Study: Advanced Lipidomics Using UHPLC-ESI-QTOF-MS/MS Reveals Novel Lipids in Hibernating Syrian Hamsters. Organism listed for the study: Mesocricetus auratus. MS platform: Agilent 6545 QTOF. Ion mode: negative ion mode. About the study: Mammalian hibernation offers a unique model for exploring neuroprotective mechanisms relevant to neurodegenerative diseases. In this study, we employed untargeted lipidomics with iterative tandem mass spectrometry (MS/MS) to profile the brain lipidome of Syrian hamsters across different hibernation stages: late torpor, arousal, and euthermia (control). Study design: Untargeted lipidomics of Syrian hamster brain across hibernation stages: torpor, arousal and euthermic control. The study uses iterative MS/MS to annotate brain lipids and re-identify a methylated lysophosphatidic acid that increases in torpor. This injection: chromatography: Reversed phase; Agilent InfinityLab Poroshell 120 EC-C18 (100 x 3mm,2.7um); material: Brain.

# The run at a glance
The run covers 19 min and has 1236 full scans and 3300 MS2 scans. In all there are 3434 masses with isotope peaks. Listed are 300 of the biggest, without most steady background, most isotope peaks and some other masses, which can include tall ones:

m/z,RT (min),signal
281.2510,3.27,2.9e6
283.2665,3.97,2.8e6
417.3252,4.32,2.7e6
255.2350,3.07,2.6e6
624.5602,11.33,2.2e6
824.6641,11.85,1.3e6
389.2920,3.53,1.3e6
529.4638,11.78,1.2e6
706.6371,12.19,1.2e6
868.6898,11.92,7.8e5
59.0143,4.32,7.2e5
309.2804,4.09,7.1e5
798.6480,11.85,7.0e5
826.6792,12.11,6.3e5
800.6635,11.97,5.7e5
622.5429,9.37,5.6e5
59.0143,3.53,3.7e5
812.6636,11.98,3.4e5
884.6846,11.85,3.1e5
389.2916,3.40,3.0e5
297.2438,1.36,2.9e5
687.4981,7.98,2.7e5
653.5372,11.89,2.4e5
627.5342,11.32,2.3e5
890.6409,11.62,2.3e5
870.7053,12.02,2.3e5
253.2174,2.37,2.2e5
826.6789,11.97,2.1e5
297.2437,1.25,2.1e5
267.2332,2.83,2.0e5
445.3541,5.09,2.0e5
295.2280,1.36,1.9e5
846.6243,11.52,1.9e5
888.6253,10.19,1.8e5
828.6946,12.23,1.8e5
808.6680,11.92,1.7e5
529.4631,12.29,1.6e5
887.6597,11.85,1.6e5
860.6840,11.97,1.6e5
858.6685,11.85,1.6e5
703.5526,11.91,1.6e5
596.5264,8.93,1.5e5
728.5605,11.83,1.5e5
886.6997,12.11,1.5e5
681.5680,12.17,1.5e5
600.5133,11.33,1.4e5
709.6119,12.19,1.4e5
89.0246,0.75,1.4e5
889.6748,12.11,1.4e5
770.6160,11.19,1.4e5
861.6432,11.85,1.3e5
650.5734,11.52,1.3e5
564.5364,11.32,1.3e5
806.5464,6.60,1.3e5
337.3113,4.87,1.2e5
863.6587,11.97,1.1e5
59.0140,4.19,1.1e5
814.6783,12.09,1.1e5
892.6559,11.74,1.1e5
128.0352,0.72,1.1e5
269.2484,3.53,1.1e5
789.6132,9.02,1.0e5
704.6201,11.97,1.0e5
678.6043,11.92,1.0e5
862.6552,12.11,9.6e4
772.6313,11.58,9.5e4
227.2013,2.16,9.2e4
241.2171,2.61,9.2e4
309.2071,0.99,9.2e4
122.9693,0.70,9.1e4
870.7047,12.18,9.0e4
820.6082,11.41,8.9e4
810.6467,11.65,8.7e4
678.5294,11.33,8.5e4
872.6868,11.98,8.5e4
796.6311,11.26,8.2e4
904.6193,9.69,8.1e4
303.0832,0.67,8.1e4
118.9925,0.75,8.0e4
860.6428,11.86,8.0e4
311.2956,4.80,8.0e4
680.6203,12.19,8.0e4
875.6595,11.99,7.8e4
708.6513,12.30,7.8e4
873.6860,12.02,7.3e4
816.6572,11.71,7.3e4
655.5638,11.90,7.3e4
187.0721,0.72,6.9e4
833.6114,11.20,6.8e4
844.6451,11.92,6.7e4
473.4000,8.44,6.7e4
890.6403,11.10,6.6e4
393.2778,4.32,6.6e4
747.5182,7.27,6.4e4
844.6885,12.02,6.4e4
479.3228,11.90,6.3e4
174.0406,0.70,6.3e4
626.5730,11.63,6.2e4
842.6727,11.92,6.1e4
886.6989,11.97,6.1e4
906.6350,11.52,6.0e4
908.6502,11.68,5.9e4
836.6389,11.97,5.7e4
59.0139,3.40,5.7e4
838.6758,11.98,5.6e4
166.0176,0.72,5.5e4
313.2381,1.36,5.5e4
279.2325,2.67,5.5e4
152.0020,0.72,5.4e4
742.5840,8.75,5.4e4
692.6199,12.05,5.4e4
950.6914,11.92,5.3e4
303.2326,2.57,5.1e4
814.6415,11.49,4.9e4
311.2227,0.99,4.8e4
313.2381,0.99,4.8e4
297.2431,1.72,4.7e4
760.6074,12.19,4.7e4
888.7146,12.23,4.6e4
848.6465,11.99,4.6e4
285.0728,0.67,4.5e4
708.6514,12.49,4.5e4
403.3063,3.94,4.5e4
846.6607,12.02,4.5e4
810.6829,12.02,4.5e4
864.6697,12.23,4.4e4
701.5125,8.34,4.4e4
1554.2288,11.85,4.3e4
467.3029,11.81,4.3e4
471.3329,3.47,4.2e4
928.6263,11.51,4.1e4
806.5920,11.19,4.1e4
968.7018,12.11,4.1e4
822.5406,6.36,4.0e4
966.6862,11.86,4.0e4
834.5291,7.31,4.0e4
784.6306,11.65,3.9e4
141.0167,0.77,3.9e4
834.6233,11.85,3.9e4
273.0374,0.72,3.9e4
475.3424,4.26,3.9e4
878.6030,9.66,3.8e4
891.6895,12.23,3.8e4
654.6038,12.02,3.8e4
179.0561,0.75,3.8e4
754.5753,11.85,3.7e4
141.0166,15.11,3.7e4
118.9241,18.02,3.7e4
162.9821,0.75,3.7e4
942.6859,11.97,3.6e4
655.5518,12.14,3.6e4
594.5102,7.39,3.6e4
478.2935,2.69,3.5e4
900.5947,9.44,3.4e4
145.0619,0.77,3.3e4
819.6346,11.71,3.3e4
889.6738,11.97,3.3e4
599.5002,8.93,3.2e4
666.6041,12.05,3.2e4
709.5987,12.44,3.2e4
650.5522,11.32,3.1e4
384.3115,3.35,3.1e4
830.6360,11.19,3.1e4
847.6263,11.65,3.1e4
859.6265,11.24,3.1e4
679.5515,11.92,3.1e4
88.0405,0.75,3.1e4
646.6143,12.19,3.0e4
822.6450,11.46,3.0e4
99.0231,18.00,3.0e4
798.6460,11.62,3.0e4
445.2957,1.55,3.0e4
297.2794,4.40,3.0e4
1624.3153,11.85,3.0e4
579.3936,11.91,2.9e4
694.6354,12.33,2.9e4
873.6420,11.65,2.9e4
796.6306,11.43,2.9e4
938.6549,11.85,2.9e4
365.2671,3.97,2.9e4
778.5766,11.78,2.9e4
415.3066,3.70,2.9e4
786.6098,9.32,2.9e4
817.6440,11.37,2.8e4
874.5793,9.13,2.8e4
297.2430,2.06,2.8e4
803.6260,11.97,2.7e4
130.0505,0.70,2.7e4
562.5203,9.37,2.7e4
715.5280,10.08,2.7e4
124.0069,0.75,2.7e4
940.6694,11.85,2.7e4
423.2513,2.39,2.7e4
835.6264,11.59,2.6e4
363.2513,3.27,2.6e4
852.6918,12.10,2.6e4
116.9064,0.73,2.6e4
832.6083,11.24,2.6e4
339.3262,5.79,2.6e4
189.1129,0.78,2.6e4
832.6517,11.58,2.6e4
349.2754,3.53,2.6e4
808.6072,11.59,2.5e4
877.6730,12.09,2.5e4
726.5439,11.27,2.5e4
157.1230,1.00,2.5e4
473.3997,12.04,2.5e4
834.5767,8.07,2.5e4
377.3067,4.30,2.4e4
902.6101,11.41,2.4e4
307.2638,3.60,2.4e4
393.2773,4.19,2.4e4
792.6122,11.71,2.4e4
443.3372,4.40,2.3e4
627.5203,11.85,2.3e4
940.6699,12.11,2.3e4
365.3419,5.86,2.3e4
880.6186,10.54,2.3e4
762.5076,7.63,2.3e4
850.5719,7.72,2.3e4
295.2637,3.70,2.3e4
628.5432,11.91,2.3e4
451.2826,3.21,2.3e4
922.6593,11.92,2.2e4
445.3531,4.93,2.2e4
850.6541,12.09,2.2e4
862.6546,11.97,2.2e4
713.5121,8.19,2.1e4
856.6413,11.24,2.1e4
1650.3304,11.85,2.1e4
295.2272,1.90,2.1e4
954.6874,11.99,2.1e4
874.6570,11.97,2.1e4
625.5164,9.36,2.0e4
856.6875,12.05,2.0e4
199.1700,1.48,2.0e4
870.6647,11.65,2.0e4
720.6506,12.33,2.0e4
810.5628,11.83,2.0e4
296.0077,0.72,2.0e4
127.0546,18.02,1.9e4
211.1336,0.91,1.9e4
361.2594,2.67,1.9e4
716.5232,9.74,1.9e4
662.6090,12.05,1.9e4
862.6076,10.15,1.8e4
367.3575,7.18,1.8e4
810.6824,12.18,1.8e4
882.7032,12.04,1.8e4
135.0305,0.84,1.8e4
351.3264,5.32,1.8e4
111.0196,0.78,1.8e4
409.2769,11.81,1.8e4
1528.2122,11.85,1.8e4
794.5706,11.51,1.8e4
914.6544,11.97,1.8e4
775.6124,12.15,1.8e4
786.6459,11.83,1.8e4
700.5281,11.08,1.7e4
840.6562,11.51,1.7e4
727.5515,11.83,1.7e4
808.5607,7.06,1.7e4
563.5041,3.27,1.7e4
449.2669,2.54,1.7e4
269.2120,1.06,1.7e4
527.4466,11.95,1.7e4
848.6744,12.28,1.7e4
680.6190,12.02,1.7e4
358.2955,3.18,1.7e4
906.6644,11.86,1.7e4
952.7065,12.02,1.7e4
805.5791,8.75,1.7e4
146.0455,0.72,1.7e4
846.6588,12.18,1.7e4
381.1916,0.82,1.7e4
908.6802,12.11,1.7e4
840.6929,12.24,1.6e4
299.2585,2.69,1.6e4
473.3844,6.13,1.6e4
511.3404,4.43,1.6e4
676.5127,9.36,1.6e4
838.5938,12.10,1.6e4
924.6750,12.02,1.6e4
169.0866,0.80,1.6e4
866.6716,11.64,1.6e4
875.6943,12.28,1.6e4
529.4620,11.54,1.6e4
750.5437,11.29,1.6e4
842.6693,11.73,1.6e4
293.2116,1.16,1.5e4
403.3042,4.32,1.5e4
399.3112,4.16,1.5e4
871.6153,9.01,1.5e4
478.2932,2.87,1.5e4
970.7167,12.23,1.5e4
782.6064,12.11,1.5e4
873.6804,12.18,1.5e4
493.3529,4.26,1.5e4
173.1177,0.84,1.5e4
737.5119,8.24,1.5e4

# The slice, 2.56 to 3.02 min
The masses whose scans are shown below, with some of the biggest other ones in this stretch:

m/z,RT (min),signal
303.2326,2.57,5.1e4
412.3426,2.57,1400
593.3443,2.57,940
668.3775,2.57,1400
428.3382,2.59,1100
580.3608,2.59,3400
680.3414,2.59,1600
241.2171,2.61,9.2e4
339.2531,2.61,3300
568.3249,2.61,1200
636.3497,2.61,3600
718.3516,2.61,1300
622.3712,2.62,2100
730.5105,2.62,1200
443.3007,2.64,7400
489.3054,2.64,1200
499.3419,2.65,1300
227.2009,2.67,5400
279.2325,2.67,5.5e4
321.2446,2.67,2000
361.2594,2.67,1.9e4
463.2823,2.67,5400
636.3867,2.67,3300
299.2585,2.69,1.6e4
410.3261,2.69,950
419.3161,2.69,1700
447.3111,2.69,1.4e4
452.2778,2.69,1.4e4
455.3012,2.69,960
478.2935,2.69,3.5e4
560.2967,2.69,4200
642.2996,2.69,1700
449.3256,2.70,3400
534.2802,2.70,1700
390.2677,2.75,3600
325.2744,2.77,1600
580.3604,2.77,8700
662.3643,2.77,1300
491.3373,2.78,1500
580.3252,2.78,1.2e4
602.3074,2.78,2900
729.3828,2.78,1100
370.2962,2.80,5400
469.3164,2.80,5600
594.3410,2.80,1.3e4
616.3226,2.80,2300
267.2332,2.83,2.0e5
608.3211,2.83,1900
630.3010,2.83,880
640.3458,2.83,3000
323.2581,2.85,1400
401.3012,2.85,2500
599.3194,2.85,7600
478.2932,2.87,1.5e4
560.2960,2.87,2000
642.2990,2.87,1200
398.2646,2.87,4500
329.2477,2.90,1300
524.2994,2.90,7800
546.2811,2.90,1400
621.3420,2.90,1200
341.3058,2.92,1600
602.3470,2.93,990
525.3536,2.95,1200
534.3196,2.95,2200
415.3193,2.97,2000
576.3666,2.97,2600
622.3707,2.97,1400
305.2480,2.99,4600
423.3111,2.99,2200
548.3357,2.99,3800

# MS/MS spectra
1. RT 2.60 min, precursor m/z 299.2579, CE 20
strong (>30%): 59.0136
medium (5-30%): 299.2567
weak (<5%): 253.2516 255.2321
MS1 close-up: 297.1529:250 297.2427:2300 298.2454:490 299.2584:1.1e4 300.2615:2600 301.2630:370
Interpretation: Tentative composition C18H35O3-.
Peak formulas, by exact mass:
- m/z 299.2567 precursor
- m/z 59.0136 C2H3O2-

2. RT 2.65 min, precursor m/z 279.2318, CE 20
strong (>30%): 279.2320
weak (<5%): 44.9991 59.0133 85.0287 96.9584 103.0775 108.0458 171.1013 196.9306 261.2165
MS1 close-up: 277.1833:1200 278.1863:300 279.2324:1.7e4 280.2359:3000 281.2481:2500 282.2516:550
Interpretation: C18H31O2-; most likely C18H32O2 as [M-H]-. No structure assigned.

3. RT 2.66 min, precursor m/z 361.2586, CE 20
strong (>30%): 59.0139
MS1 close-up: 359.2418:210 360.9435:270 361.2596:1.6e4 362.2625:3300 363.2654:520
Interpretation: Tentative composition C19H37O6-. A better scan would help confirm this.
Peak formulas, by exact mass:
- m/z 59.0139 C2H3O2-

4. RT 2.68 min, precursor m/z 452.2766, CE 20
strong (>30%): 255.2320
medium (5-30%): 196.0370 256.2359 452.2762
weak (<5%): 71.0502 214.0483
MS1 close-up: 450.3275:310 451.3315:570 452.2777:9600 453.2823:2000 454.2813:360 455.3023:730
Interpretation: Lipid: LPE 16:0 (C21H44NO7P, [M-H]-).
Peak formulas, by exact mass:
- m/z 452.2762 precursor
- m/z 255.2320 C16H31O2-
- m/z 196.0370 C5H11NO5P-

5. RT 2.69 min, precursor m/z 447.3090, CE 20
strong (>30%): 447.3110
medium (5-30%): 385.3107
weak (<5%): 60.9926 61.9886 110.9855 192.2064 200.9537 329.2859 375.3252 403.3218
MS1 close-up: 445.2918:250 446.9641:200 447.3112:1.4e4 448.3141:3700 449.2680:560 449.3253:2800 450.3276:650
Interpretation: Tentative formulas, best first: C27H43O5-, score 0.28.

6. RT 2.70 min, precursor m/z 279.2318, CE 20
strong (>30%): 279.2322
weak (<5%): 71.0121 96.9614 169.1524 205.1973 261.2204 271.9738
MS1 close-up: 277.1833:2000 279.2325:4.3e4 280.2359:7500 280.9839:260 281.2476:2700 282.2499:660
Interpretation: Tentative composition C18H31O2-.

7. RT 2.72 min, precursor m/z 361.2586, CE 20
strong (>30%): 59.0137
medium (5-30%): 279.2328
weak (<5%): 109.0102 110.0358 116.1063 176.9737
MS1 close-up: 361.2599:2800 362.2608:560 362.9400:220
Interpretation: Tentative composition C19H37O6-.
Peak formulas, by exact mass:
- m/z 279.2328 C18H31O2-
- m/z 59.0137 C2H3O2-

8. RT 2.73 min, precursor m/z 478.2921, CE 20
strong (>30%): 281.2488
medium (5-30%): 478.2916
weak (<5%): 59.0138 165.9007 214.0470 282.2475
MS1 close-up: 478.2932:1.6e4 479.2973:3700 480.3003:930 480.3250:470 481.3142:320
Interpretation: LPE 18:1, C23H46NO7P, [M-H]-; lysophosphatidylethanolamine by its class-specific fragments. The chain is known only by its carbons and double bonds.
Peak formulas, by exact mass:
- m/z 478.2916 precursor
- m/z 281.2488 C18H33O2-

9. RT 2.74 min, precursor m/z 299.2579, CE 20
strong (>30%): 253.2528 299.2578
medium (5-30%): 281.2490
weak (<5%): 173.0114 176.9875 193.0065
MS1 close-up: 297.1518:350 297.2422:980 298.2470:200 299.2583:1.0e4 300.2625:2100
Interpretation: Composition C18H35O3-; not identified further. Likely class: Fatty Acyls.
Peak formulas, by exact mass:
- m/z 299.2578 precursor
- m/z 281.2490 C18H33O2- (loss of H2O)
- m/z 253.2528 C17H33O- (loss of CH2O2)

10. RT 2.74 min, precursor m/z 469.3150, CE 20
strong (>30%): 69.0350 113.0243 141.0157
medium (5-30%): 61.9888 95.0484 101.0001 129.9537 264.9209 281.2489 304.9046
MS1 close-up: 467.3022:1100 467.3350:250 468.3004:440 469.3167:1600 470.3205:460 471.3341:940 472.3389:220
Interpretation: Tentative composition C26H45O7-.
Peak formulas, by exact mass:
- m/z 281.2489 C18H33O2-
- m/z 113.0243 C5H5O3-
- m/z 69.0350 C4H5O-

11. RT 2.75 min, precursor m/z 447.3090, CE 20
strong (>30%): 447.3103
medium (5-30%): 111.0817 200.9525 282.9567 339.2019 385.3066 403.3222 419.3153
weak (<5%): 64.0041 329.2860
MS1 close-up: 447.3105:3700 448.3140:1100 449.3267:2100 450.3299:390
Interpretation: Precursor loses CO to 419.3153. Small ions: 111.0817 C7H11O-.

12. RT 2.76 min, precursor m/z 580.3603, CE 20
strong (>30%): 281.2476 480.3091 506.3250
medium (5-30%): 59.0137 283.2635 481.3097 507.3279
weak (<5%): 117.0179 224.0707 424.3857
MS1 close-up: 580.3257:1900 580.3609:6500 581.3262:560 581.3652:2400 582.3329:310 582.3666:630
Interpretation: Tentatively the lipid LPC 18:1 (C26H52NO7P, [M+CH3COO]-). The call may need more than this one scan.
Peak formulas, by exact mass:
- m/z 506.3250 C25H49NO7P- (loss of C3H6O2)
- m/z 480.3091 C23H47NO7P-
- m/z 283.2635 C18H35O2-
- m/z 281.2476 C18H33O2-
- m/z 224.0707 C14H10NO2-
- m/z 59.0137 C2H3O2-

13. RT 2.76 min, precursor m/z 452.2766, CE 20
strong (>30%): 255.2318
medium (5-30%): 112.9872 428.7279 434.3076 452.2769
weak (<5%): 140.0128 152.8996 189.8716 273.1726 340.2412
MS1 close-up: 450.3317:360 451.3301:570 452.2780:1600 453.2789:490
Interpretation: Lipid: LPE 16:0 (C21H44NO7P, [M-H]-). The spectrum gives chain length, not branching or attachment site.
Peak formulas, by exact mass:
- m/z 452.2769 precursor
- m/z 255.2318 C16H31O2-
- m/z 112.9872 C4HO4-

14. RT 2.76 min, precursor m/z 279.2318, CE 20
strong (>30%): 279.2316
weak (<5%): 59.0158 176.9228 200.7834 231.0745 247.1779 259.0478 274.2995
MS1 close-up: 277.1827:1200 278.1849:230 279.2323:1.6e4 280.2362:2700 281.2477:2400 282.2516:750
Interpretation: Tentative composition C18H31O2-. A better scan would help confirm this.

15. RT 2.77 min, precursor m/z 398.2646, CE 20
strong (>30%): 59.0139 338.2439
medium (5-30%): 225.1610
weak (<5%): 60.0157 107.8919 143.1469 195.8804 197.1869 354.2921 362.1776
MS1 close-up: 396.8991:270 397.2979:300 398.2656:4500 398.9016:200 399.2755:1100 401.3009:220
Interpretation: Tentative formulas, best first: C20H36N3O5-, score 0.21. Precursor loses C2H4O2 to 338.2439. Small ions: 59.0139 C2H3O2-.

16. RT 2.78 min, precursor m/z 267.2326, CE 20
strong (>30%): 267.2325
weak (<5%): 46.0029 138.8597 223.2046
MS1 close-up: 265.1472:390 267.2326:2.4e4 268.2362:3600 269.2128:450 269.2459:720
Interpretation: Tentative composition C17H31O2-.

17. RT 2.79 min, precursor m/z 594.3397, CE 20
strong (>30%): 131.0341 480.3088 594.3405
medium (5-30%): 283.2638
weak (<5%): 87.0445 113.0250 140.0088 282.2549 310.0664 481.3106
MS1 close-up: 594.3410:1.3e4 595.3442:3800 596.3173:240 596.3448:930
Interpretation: C28H53NO10P-; most likely C28H54NO10P as [M-H]-. No structure assigned. Likely class: Glycerophospholipids.
Peak formulas, by exact mass:
- m/z 594.3405 precursor
- m/z 480.3088 C23H47NO7P-
- m/z 283.2638 C18H35O2-
- m/z 131.0341 C5H7O4-
- m/z 113.0250 C5H5O3-
- m/z 87.0445 C4H7O2-

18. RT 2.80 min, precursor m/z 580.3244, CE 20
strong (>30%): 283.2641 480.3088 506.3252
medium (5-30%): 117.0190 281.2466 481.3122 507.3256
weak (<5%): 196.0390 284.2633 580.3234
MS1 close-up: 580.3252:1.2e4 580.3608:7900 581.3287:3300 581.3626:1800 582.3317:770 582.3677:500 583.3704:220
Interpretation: Tentatively the lipid PE 22:1;O2 (C27H52NO10P, [M-H]-).
Peak formulas, by exact mass:
- m/z 580.3234 precursor
- m/z 506.3252 C25H49NO7P- (loss of C2H2O3)
- m/z 480.3088 C23H47NO7P-
- m/z 283.2641 C18H35O2-
- m/z 117.0190 C4H5O4-

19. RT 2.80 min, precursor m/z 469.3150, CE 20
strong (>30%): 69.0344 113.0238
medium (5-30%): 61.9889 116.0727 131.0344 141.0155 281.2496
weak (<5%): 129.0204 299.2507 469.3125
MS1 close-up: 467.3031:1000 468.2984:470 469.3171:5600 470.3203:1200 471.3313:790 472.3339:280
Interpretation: Tentative composition C26H45O7-. A better scan would help confirm this.
Peak formulas, by exact mass:
- m/z 469.3125 precursor
- m/z 131.0344 C5H7O4-
- m/z 113.0238 C5H5O3-
- m/z 69.0344 C4H5O-

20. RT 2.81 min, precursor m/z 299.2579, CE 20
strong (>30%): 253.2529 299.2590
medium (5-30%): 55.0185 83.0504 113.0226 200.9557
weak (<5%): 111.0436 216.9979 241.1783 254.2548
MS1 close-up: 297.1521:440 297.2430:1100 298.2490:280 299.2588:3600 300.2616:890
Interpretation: Composition C18H35O3-; not identified further.
Peak formulas, by exact mass:
- m/z 299.2590 precursor
- m/z 253.2529 C17H33O- (loss of CH2O2)
- m/z 83.0504 C5H7O-
- m/z 55.0185 C3H3O-

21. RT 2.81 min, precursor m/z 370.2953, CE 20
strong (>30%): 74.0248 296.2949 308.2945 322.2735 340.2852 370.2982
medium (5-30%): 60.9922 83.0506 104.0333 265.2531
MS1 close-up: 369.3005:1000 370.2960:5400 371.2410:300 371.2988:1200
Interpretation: [M-H]- of C21H41NO4; probably Ser-C18:0, CCCCCCCCCCCCCCCCCC(=O)NC(CO)C(=O)O or a near isomer. Likely class: Carboxylic acids and derivatives.
Peak formulas, by exact mass:
- m/z 370.2982 precursor
- m/z 340.2852 C20H38NO3- (loss of CH2O)
- m/z 322.2735 C20H36NO2- (loss of CH4O2)
- m/z 308.2945 C20H38NO- (loss of CH2O3)
- m/z 296.2949 C19H38NO- (loss of C2H2O3)
- m/z 265.2531 C18H33O-
- m/z 83.0506 C5H7O-
- m/z 74.0248 C2H4NO2-
- m/z 60.9922 CHO3-

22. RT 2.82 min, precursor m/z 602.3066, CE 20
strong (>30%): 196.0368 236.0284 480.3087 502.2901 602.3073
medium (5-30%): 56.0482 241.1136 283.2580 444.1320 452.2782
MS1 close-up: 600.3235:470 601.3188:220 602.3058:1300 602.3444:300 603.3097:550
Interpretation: Appears at about the same time as scan 18, and the two masses fit one molecule, C27H52NO10P, as [M-H]- there and [M+Na-2H]- here. Tentatively the lipid PE 22:1;O2 (C27H52NO10P, [M+Na-2H]-). Another ion of the same compound would help confirm this.
Peak formulas, by exact mass:
- m/z 602.3073 precursor
- m/z 502.2901 C23H46NNaO7P-
- m/z 480.3087 C23H47NO7P-

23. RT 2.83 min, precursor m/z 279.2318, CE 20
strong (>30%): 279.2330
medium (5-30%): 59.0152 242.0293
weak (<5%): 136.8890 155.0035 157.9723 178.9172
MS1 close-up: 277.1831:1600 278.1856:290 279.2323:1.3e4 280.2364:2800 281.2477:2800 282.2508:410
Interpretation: Tentative composition C18H31O2-. A better scan would help confirm this.

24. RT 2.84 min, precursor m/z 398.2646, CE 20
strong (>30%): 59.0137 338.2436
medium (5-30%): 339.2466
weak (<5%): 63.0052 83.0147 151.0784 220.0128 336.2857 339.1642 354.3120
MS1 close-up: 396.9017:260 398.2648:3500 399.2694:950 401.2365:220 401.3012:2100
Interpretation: Tentative formulas, best first: C20H36N3O5-, score 0.40. Precursor loses C2H4O2 to 338.2436. Small ions: 59.0137 C2H3O2-.

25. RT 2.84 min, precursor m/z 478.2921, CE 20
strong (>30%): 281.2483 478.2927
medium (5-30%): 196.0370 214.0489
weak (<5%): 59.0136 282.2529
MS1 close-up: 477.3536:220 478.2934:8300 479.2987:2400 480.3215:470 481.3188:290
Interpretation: [M-H]- of LPE 18:1, C23H46NO7P (rule-based lipid annotation). The chain is known only by its carbons and double bonds.
Peak formulas, by exact mass:
- m/z 478.2927 precursor
- m/z 281.2483 C18H33O2-
- m/z 214.0489 C5H13NO6P-
- m/z 196.0370 C5H11NO5P-
- m/z 59.0136 C2H3O2-

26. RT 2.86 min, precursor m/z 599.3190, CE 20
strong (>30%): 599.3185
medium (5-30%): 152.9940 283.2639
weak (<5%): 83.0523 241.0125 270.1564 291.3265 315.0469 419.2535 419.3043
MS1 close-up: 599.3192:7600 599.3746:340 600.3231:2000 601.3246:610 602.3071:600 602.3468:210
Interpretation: lysophosphatidylinositol; LPI 18:0; C27H53O12P; [M-H]-. The spectrum gives chain length, not branching or attachment site.
Peak formulas, by exact mass:
- m/z 599.3185 precursor
- m/z 315.0469 C9H16O10P-
- m/z 283.2639 C18H35O2-
- m/z 241.0125 C6H10O8P-

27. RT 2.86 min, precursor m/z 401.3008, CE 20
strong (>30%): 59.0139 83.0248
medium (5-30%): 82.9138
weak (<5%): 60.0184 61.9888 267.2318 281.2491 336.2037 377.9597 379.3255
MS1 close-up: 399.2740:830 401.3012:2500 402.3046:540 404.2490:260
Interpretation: Tentative formulas, best first: C21H41N2O5-, score 0.78. Assuming C21H41N2O5-: assigned product ions: 281.2491 C18H33O2-, 83.0248 C3H3N2O-, 59.0139 C2H3O2-.

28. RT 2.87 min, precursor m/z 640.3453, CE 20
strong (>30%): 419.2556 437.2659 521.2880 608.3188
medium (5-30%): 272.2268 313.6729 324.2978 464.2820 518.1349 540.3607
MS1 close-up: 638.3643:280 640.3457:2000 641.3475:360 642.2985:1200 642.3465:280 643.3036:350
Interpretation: Tentative composition C29H55NO12P-.
Peak formulas, by exact mass:
- m/z 608.3188 C28H51NO11P- (loss of CH4O)
- m/z 521.2880 C25H46O9P-
- m/z 437.2659 C21H42O7P-
- m/z 419.2556 C21H40O6P-

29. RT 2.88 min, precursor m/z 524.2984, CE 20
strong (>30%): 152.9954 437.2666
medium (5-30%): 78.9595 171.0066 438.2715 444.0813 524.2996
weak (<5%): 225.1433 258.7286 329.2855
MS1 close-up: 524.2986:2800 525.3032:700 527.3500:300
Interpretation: Composition C24H47NO9P-; not identified further.
Peak formulas, by exact mass:
- m/z 524.2996 precursor
- m/z 437.2666 C21H42O7P- (loss of C3H5NO2)
- m/z 171.0066 C3H8O6P-
- m/z 152.9954 C3H6O5P-
- m/z 78.9595 O3P-

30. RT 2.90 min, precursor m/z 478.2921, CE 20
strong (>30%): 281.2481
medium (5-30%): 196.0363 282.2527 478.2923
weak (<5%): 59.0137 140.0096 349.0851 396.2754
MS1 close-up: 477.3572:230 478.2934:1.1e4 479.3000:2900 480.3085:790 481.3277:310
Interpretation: Lipid: LPE 18:1 (C23H46NO7P, [M-H]-). Double-bond position and branching are not determined.
Peak formulas, by exact mass:
- m/z 478.2923 precursor
- m/z 281.2481 C18H33O2-

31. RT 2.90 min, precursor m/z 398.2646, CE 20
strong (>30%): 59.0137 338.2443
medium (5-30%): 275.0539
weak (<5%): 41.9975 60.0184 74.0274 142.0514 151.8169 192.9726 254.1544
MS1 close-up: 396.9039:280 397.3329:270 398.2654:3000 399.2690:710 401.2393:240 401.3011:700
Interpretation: Tentative composition C20H36N3O5-.
Peak formulas, by exact mass:
- m/z 338.2443 C18H32N3O3- (loss of C2H4O2)
- m/z 59.0137 C2H3O2-

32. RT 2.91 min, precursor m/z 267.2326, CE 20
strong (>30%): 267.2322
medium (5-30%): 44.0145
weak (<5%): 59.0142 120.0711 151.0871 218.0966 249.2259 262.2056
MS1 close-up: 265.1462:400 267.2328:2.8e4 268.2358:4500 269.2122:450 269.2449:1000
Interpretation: Tentative composition C17H31O2-.

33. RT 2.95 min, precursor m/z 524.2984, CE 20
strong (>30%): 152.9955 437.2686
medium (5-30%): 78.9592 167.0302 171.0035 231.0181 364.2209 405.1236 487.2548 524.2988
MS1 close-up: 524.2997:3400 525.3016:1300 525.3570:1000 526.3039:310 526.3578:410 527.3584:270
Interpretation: Composition C24H47NO9P-; not identified further.

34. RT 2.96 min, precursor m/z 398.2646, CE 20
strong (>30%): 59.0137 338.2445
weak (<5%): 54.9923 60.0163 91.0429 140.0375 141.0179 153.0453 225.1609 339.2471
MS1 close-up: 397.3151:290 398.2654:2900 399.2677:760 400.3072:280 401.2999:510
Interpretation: Tentative composition C20H36N3O5-.
Peak formulas, by exact mass:
- m/z 338.2445 C18H32N3O3- (loss of C2H4O2)
- m/z 59.0137 C2H3O2-

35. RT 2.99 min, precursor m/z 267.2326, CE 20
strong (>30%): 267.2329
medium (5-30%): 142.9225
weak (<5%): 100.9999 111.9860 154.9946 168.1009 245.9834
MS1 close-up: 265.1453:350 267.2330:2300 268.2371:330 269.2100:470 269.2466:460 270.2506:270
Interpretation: Tentative composition C17H31O2-.

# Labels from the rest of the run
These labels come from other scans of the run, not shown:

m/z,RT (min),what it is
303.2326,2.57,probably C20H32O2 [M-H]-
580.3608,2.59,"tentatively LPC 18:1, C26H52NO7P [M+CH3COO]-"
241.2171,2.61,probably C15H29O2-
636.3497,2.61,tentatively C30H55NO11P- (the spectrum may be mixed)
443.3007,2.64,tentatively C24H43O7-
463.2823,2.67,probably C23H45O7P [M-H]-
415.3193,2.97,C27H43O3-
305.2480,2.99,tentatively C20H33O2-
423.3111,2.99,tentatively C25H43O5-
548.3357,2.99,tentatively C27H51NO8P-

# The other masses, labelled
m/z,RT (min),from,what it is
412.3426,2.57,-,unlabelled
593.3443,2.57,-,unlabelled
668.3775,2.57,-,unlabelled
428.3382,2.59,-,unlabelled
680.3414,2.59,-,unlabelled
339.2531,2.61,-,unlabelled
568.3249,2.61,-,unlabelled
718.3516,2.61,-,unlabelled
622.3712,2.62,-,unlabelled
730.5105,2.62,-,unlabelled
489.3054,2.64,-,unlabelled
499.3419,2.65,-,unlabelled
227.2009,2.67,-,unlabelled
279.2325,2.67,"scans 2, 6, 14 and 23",probably C18H32O2 [M-H]-
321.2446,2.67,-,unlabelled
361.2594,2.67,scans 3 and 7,tentatively C19H37O6-
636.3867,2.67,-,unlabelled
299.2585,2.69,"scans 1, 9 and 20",tentatively C18H35O3-
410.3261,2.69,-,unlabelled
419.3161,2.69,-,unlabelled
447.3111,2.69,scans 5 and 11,unlabelled
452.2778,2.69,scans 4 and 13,"LPE 16:0, C21H44NO7P [M-H]-"
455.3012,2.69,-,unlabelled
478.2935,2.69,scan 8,"LPE 18:1, C23H46NO7P [M-H]-"
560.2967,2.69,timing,probably [M-H+CH3COONa]- of the molecule that gives 478.2935 (LPE 18:1)
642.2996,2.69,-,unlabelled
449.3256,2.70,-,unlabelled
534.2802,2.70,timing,probably [M-H+CH3COONa]- of the molecule that gives 452.2778 (LPE 16:0)
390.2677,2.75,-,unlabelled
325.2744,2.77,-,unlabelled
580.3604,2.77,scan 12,"tentatively LPC 18:1, C26H52NO7P [M+CH3COO]-"
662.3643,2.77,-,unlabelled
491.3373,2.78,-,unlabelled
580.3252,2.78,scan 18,"tentatively PE 22:1;O2, C27H52NO10P [M-H]-"
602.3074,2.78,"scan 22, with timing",probably [M+Na-2H]- of the molecule that gives 580.3252 (tentatively PE 22:1;O2)
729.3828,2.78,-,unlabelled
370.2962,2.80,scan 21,"likely Ser-C18:0 or an isomer, C21H41NO4 [M-H]-"
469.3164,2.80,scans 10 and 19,tentatively C26H45O7-
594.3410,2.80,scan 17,probably C28H54NO10P [M-H]-
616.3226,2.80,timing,probably [M+Na-2H]- of the molecule that gives 594.3410 (C28H54NO10P)
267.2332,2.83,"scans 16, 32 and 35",tentatively C17H31O2-
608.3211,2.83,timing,probably an in-source fragment of the molecule that gives 640.3458 (tentatively C29H55NO12P-)
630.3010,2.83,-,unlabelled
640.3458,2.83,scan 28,tentatively C29H55NO12P-
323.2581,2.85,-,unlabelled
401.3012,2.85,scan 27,unlabelled
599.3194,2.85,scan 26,"LPI 18:0, C27H53O12P [M-H]-"
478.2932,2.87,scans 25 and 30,"LPE 18:1, C23H46NO7P [M-H]-"
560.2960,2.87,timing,probably [M-H+CH3COONa]- of the molecule that gives 478.2932 (LPE 18:1)
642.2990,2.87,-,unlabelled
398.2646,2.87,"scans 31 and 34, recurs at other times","tentatively C20H36N3O5- (perhaps background, or a peak's tail)"
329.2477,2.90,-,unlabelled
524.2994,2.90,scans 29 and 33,C24H47NO9P-
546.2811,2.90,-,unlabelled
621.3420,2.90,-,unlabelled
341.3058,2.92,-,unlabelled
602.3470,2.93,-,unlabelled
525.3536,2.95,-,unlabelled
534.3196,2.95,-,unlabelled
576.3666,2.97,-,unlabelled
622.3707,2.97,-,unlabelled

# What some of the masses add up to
- At 2.69 min, 2 masses probably come from one molecule, LPE 18:1 (C23H46NO7P): 478.2935 [M-H]- and 560.2967 [M-H+CH3COONa]-.
- At 2.69 min, 2 masses probably come from one molecule, LPE 16:0 (C21H44NO7P): 452.2778 [M-H]- and 534.2802 [M-H+CH3COONa]-.
- At 2.78 min, 2 masses probably come from one molecule, tentatively PE 22:1;O2 (C27H52NO10P): 580.3252 [M-H]- and 602.3074 [M+Na-2H]-.
- At 2.80 min, 2 masses probably come from one molecule, C28H54NO10P: 594.3410 [M-H]- and 616.3226 [M+Na-2H]-.
- At 2.87 min, 2 masses probably come from one molecule, LPE 18:1 (C23H46NO7P): 478.2932 [M-H]- and 560.2960 [M-H+CH3COONa]-.